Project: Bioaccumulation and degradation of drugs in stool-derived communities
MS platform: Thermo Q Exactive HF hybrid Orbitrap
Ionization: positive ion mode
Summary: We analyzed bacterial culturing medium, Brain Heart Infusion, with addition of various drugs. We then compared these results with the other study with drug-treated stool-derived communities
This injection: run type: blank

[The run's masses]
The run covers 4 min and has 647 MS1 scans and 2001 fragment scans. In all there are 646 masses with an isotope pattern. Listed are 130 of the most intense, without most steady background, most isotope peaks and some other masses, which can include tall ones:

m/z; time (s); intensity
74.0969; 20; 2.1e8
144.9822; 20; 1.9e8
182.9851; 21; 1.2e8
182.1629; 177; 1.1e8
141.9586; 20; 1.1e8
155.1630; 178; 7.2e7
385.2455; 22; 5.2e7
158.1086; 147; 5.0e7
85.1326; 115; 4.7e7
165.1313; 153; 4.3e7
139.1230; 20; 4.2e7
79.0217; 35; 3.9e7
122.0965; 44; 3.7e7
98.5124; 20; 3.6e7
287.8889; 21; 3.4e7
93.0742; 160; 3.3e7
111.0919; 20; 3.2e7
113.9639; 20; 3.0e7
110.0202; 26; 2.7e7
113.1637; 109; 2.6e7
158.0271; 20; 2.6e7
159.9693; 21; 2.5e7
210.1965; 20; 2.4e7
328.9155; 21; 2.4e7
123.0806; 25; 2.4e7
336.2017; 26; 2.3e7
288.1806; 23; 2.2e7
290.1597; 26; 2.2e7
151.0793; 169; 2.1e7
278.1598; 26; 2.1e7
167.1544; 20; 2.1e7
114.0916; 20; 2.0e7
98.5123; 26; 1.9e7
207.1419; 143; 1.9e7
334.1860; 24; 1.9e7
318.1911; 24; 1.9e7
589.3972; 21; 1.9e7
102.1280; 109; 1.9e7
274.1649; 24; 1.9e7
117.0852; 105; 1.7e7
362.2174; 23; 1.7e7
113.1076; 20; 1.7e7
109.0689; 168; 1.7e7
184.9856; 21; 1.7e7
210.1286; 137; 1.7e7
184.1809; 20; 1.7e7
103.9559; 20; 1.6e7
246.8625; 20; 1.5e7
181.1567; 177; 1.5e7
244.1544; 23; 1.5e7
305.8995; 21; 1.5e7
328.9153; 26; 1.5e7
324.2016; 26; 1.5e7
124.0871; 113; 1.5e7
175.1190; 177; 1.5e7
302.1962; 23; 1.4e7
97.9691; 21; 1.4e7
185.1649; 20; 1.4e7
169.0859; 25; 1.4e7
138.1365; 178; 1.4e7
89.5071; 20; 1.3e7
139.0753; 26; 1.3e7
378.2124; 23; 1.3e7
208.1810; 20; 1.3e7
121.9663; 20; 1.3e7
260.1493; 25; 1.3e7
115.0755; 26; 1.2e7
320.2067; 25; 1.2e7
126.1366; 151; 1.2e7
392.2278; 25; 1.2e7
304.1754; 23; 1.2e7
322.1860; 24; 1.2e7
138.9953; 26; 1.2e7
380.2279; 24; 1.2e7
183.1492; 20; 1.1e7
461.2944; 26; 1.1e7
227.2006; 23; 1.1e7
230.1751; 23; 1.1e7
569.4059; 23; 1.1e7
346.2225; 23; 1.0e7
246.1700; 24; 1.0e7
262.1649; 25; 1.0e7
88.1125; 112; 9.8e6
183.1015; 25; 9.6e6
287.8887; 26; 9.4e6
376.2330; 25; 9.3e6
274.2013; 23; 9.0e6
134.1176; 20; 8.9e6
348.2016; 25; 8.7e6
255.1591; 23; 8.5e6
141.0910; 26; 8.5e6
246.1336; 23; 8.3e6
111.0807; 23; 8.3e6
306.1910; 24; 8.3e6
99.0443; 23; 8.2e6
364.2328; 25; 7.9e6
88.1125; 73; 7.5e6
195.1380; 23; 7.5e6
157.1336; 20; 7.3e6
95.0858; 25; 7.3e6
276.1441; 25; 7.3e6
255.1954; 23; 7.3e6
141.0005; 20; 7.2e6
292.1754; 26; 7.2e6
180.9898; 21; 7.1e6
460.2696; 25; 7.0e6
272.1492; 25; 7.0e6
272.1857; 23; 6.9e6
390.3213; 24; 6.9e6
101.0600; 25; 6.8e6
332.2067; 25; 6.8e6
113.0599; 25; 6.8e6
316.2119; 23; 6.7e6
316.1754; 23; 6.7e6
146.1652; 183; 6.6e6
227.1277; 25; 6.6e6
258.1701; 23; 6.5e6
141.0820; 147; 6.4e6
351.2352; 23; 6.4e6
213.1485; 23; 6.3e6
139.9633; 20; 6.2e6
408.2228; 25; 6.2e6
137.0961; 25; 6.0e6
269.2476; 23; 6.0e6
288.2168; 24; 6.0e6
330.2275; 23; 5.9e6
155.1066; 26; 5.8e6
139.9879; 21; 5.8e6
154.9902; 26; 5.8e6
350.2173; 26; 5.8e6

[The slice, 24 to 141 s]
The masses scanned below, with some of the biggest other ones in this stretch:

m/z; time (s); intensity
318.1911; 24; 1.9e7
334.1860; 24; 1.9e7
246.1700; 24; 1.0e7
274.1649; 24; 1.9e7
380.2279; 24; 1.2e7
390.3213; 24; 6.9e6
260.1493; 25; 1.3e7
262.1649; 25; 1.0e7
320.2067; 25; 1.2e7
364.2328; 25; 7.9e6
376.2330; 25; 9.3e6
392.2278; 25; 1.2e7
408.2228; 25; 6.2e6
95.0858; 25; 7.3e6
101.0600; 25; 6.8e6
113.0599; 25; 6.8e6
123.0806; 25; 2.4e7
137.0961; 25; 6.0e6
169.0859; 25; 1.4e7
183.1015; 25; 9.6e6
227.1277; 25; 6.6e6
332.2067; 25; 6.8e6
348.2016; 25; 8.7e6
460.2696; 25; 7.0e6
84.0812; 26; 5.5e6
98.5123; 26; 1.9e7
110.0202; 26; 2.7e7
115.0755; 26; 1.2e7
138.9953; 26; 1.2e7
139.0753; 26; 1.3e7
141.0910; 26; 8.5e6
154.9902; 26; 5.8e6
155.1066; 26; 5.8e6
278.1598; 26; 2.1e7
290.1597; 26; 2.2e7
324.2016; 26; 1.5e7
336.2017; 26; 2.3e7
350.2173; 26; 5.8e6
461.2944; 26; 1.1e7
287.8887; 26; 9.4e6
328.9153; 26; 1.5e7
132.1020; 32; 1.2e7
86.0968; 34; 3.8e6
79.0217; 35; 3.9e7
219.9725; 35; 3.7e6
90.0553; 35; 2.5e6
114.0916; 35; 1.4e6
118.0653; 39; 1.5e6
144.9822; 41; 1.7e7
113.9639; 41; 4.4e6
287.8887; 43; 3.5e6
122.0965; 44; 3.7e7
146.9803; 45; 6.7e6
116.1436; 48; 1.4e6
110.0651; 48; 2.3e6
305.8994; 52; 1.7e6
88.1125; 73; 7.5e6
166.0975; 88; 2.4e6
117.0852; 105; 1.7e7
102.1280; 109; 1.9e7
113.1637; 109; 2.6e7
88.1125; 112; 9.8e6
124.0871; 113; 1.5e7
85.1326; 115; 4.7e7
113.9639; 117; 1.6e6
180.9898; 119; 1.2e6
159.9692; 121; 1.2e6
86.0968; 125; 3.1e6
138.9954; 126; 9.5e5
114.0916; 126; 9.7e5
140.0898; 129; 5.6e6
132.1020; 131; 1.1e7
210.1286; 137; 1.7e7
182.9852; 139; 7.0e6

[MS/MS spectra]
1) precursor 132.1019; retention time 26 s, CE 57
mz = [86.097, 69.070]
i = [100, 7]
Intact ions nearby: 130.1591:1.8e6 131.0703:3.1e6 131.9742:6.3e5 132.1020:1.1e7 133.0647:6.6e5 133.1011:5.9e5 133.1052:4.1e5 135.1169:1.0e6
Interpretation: Likely formula C6H13NO2 ([M+H]+, ion C6H14NO2+). (p = 0.84).
Peak formulas, by exact mass: 69.070 C5H9+ (CH5NO2 lost); 86.097 C5H12N+ (CH2O2 lost)
Candidates for C6H13NO2 [M+H]+, with the chance of each: Leucine, CC(C)CC(N)C(=O)O: 0.30; Norleucine, CCCCC(N)C(=O)O: 0.03; other: 0.67

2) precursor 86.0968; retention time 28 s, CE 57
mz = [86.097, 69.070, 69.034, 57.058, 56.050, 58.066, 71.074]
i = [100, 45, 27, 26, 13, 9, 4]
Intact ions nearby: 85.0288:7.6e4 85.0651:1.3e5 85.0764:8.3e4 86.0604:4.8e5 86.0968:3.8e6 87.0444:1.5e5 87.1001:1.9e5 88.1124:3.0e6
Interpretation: Likely formula C5H11N ([M+H]+, ion C5H12N+). (p = 0.79).
Peak formulas, by exact mass: 56.050 C3H6N+ (C2H6 lost); 58.066 C3H8N+ (C2H4 lost); 69.070 C5H9+ (NH3 lost); 86.097 C5H12N+ (precursor)
Candidates for C5H11N [M+H]+, with the chance of each: pentan-2-imine, CCCC(C)=N: 0.07; Piperidine, C1CCNCC1: 0.07; other: 0.86

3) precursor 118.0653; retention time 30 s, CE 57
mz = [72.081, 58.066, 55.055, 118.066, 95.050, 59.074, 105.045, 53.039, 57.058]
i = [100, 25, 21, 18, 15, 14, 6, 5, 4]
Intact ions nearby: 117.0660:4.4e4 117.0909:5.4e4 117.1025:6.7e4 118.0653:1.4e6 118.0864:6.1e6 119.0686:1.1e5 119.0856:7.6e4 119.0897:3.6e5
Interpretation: Composition C8H8N+; not identified further. Much of the strong signal is not assigned to this ion. The spectrum may be mixed.

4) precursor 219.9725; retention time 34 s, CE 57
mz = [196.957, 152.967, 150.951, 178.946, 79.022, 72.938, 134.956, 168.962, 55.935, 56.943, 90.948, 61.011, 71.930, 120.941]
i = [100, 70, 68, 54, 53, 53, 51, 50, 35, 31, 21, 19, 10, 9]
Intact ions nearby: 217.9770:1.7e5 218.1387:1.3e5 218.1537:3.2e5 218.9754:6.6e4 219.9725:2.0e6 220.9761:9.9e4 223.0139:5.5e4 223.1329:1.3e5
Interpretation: Reads as inorganic or metal-containing ion. (p = 0.80)

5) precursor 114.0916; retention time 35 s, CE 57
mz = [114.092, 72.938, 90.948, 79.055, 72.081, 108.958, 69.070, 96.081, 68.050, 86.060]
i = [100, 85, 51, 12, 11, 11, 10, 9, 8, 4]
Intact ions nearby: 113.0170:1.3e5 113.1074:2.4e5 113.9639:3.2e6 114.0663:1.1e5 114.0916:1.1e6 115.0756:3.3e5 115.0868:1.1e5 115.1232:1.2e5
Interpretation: Likely formula C6H11NO ([M+H]+, ion C6H12NO+). Much of the strong signal is not assigned to this ion. The spectrum may be mixed.

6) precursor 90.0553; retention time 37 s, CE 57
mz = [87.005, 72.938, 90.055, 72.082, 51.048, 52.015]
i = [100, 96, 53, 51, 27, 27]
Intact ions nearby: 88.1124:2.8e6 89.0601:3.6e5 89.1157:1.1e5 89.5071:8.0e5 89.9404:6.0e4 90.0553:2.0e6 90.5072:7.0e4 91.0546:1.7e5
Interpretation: Composition C3H8NO2+; not identified further. A better scan would help confirm this. Much of the strong signal is not assigned to this ion.

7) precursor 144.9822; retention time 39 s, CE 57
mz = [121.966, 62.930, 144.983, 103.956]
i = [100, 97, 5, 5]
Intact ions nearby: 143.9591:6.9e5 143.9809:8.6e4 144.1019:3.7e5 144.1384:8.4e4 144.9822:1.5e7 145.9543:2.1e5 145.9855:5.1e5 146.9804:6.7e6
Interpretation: Reads as inorganic or metal-containing ion. (p = 0.80)

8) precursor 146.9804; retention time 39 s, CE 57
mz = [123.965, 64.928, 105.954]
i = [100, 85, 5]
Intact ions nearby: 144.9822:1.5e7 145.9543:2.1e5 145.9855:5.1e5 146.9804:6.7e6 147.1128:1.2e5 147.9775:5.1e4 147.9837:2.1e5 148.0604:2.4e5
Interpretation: Reads as inorganic or metal-containing ion. (p = 0.80)

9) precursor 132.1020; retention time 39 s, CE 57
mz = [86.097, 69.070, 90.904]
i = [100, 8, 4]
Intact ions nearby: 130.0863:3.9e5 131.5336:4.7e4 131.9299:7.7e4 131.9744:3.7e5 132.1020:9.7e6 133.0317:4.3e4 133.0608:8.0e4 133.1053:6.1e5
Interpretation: Likely formula C6H13NO2 ([M+H]+, ion C6H14NO2+). (p = 0.83).
Peak formulas, by exact mass: 69.070 C5H9+ (CH5NO2 lost); 86.097 C5H12N+ (CH2O2 lost)

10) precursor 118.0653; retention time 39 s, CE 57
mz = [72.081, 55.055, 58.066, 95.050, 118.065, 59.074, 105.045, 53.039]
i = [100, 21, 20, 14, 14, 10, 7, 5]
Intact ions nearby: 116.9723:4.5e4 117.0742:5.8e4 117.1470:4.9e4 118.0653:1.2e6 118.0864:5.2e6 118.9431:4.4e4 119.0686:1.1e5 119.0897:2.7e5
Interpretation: Composition C8H8N+; not identified further. Much of the strong signal is not assigned to this ion. The spectrum may be mixed.

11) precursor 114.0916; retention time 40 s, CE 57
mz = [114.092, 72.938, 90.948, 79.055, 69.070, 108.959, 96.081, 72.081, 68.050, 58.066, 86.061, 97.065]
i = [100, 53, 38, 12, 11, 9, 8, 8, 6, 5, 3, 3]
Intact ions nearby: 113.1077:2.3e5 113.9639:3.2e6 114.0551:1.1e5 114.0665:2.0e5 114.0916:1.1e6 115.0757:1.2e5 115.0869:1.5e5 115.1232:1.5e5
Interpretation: Likely formula C6H11NO ([M+H]+, ion C6H12NO+). The spectrum may be mixed.

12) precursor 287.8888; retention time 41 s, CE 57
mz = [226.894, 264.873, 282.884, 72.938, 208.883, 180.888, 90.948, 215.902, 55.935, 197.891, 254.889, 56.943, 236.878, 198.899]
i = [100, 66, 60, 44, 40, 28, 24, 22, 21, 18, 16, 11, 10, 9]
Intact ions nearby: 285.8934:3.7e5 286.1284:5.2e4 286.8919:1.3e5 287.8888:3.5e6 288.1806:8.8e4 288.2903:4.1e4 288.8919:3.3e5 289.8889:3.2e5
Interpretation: Reads as inorganic or metal-containing ion. (p = 0.80)

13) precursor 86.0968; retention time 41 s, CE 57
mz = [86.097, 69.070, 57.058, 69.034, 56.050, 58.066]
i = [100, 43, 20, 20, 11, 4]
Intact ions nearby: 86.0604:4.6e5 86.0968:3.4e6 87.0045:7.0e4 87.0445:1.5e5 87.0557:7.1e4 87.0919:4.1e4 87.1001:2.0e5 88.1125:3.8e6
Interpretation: Likely formula C5H11N ([M+H]+, ion C5H12N+). (p = 0.85).
Peak formulas, by exact mass: 56.050 C3H6N+ (C2H6 lost); 58.066 C3H8N+ (C2H4 lost); 69.070 C5H9+ (NH3 lost); 86.097 C5H12N+ (precursor)
Candidates for C5H11N [M+H]+, with the chance of each: Piperidine, C1CCNCC1: 0.39; 3-methylbutan-1-imine, CC(C)CC=N: 0.10; 2-methylbutan-1-imine, CCC(C)C=N: 0.04; other: 0.47

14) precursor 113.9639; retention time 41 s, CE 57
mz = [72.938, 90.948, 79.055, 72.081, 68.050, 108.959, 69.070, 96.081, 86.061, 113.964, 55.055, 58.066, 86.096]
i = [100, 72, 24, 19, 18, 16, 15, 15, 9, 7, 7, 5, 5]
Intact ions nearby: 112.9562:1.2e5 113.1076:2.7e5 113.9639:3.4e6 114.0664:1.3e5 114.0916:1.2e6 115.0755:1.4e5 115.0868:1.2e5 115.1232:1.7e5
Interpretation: Reads as iron adduct ion (FeC2H4NO+). (p = 0.97)

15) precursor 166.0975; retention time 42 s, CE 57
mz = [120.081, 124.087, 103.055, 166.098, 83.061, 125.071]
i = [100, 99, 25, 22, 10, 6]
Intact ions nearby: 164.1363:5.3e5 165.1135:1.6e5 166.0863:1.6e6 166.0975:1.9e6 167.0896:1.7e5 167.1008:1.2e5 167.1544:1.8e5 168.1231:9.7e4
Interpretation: Likely formula C8H11N3O ([M+H]+, ion C8H12N3O+).

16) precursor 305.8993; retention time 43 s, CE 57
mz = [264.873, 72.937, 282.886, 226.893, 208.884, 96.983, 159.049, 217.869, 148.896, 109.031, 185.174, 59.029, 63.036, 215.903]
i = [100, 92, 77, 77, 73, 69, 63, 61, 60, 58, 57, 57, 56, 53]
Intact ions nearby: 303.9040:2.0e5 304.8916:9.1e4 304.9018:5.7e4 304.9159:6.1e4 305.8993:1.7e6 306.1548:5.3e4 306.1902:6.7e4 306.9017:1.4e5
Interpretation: Reads as inorganic or metal-containing ion. (p = 0.65)

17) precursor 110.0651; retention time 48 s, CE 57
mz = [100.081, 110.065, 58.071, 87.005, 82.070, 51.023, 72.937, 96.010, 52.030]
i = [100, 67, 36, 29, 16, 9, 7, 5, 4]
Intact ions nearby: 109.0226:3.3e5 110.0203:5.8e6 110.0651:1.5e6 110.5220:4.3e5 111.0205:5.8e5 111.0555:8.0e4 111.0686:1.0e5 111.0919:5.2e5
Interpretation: No confident match or formula. The spectrum may be mixed.

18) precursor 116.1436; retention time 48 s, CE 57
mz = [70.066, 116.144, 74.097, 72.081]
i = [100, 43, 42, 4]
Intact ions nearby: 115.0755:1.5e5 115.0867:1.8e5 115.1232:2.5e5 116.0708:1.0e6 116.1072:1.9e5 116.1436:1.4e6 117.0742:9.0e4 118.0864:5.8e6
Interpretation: Likely formula C7H17N ([M+H]+, ion C7H18N+). Much of the strong signal is not assigned to this ion.

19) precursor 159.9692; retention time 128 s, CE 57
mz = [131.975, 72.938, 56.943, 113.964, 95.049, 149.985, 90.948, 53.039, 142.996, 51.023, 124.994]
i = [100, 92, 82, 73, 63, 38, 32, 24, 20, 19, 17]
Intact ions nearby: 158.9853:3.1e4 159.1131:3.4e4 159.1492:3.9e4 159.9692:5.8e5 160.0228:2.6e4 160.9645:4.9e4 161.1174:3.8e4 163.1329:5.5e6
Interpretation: Reads as iron adduct ion (FeC3H6NO3+). (p = 0.97)

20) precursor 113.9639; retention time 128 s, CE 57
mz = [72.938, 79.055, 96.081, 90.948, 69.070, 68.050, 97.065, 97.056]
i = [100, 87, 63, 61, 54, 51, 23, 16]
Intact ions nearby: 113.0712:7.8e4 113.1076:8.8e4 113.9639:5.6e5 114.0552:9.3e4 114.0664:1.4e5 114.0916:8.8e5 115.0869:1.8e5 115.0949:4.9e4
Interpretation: Reads as iron adduct ion (FeC2H4NO+). (p = 0.97) The spectrum may be mixed.

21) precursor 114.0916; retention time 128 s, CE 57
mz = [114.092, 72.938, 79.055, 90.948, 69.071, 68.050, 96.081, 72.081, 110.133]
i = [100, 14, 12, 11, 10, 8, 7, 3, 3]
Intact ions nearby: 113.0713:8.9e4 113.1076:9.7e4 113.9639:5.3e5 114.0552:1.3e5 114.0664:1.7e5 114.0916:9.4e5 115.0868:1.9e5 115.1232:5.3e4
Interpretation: Likely formula C6H11NO ([M+H]+, ion C6H12NO+). (p = 0.71).
Peak formulas, by exact mass: 68.050 C4H6N+ (C2H6O lost); 69.071 C5H9+ (CH3NO lost); 72.081 C4H10N+ (C2H2O lost); 79.055 C6H7+ (H2O + NH3 lost); 96.081 C6H10N+ (H2O lost); 114.092 C6H12NO+ (precursor)
Candidates for C6H11NO [M+H]+, with the chance of each: Caprolactam, OC1=NCCCCC1: 0.29; cyclopentanecarboxamide, NC(=O)C1CCCC1: 0.03; 2-hydroxyhexanenitrile, CCCCC(O)C#N: 0.03; other: 0.65

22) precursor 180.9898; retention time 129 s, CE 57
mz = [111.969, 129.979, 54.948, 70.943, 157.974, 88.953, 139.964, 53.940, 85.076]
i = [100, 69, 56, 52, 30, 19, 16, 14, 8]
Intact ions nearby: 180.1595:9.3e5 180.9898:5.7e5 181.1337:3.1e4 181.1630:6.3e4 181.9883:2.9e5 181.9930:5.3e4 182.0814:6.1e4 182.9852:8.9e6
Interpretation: Reads as inorganic or metal-containing ion. (p = 0.80)

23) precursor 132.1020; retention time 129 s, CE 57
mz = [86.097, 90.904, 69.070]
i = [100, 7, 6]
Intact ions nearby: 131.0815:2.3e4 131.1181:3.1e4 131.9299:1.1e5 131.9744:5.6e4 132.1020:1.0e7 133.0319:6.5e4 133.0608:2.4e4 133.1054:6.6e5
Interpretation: Likely formula C6H13NO2 ([M+H]+, ion C6H14NO2+). (p = 0.83).
Peak formulas, by exact mass: 69.070 C5H9+ (CH5NO2 lost); 86.097 C5H12N+ (CH2O2 lost)

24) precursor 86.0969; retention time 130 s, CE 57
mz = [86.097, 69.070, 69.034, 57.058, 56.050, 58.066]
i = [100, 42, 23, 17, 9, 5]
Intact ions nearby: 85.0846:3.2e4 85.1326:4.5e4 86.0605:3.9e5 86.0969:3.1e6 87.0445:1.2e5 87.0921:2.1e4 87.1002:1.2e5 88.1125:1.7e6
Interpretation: Likely formula C5H11N ([M+H]+, ion C5H12N+). (p = 0.86).
Peak formulas, by exact mass: 56.050 C3H6N+ (C2H6 lost); 58.066 C3H8N+ (C2H4 lost); 69.070 C5H9+ (NH3 lost); 86.097 C5H12N+ (precursor)
Candidates for C5H11N [M+H]+, with the chance of each: Piperidine, C1CCNCC1: 0.39; 3-methylbutan-1-imine, CC(C)CC=N: 0.10; 2-methylbutan-1-imine, CCC(C)C=N: 0.04; other: 0.47

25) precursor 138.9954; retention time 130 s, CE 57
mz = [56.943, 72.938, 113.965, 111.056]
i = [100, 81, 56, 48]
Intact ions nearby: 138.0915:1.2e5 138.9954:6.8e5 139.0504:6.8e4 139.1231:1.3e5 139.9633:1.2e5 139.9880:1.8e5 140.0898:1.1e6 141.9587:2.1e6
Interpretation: Reads as inorganic or metal-containing ion. (p = 0.80)

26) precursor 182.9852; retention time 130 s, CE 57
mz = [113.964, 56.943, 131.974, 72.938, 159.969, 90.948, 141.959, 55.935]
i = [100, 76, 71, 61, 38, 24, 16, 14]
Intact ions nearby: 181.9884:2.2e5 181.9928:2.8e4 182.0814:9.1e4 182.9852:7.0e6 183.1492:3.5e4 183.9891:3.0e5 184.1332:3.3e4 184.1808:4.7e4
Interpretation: Reads as inorganic or metal-containing ion. (p = 0.80)

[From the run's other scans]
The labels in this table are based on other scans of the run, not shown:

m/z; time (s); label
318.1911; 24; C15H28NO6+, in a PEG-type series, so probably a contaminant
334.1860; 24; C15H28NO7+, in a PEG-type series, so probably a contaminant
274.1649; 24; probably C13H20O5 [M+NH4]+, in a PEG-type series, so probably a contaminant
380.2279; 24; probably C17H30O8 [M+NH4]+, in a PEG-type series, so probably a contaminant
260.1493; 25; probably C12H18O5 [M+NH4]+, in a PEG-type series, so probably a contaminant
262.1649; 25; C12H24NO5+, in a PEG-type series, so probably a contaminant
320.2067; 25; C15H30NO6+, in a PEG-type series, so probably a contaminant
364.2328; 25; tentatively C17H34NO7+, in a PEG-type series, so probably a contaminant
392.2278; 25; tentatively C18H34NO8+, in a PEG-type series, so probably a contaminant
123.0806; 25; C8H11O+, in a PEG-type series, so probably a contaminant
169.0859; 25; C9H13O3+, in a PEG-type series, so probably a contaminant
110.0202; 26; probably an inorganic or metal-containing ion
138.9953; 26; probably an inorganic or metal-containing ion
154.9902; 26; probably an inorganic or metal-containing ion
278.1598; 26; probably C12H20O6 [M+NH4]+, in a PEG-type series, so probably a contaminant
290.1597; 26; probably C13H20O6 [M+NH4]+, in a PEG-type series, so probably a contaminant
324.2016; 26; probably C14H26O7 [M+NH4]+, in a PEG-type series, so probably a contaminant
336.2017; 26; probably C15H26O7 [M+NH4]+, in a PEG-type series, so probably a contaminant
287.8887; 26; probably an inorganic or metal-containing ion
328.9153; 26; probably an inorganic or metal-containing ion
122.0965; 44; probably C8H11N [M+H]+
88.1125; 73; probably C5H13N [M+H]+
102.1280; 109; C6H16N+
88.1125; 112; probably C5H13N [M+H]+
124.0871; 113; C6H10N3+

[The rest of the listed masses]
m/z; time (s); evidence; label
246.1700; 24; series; probably an ethoxylated polymer, one of a series with steps of C2H4O
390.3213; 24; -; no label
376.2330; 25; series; probably an ethoxylated polymer, one of a series with steps of C2H4O
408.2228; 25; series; probably an ethoxylated polymer, one of a series with steps of C2H4O
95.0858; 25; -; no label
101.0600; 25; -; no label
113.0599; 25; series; probably an ethoxylated polymer, one of a series with steps of C2H4O
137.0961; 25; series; probably an ethoxylated polymer, one of a series with steps of C2H4O
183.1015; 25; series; probably an ethoxylated polymer, one of a series with steps of C2H4O
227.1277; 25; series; probably an ethoxylated polymer, one of a series with steps of C2H4O
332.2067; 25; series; probably an ethoxylated polymer, one of a series with steps of C2H4O
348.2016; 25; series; probably an ethoxylated polymer, one of a series with steps of C2H4O
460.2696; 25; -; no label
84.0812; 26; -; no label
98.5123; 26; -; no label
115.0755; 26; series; probably an ethoxylated polymer, one of a series with steps of C2H4O
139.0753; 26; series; probably an ethoxylated polymer, one of a series with steps of C2H4O
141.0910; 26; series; probably an ethoxylated polymer, one of a series with steps of C2H4O
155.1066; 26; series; probably an ethoxylated polymer, one of a series with steps of C2H4O
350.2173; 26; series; probably an ethoxylated polymer, one of a series with steps of C2H4O
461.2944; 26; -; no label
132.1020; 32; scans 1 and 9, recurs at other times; probably C6H13NO2 [M+H]+ (perhaps background, or a peak's tail)
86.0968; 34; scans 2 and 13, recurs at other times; probably C5H11N [M+H]+ (perhaps background, or a peak's tail)
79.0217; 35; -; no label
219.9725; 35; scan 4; probably an inorganic or metal-containing ion
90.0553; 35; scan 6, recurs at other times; probably C3H8NO2+ (the spectrum may be mixed) (perhaps background, or a peak's tail)
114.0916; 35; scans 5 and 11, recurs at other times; probably C6H11NO [M+H]+ (the spectrum may be mixed) (perhaps background, or a peak's tail)
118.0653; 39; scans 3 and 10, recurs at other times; probably C8H8N+ (the spectrum may be mixed) (perhaps background, or a peak's tail)
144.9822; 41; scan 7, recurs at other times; probably an inorganic or metal-containing ion (perhaps background, or a peak's tail)
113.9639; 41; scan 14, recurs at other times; probably an iron adduct ion (perhaps background, or a peak's tail)
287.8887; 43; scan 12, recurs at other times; probably an inorganic or metal-containing ion (perhaps background, or a peak's tail)
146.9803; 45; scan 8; probably an inorganic or metal-containing ion
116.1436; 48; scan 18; probably C7H17N [M+H]+ (the spectrum may be mixed)
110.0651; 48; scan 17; no label
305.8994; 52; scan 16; probably an inorganic or metal-containing ion
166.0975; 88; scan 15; probably C8H11N3O [M+H]+
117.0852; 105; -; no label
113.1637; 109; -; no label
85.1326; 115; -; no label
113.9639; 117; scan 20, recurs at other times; probably an iron adduct ion (perhaps background, or a peak's tail)
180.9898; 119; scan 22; probably an inorganic or metal-containing ion
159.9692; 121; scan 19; probably an iron adduct ion
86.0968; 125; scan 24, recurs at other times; probably C5H11N [M+H]+ (perhaps background, or a peak's tail)
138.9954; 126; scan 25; probably an inorganic or metal-containing ion
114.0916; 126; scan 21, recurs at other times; probably C6H11NO [M+H]+ (perhaps background, or a peak's tail)
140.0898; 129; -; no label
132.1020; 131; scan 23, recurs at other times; probably C6H13NO2 [M+H]+ (perhaps background, or a peak's tail)
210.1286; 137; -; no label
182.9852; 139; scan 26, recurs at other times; probably an inorganic or metal-containing ion (perhaps background, or a peak's tail)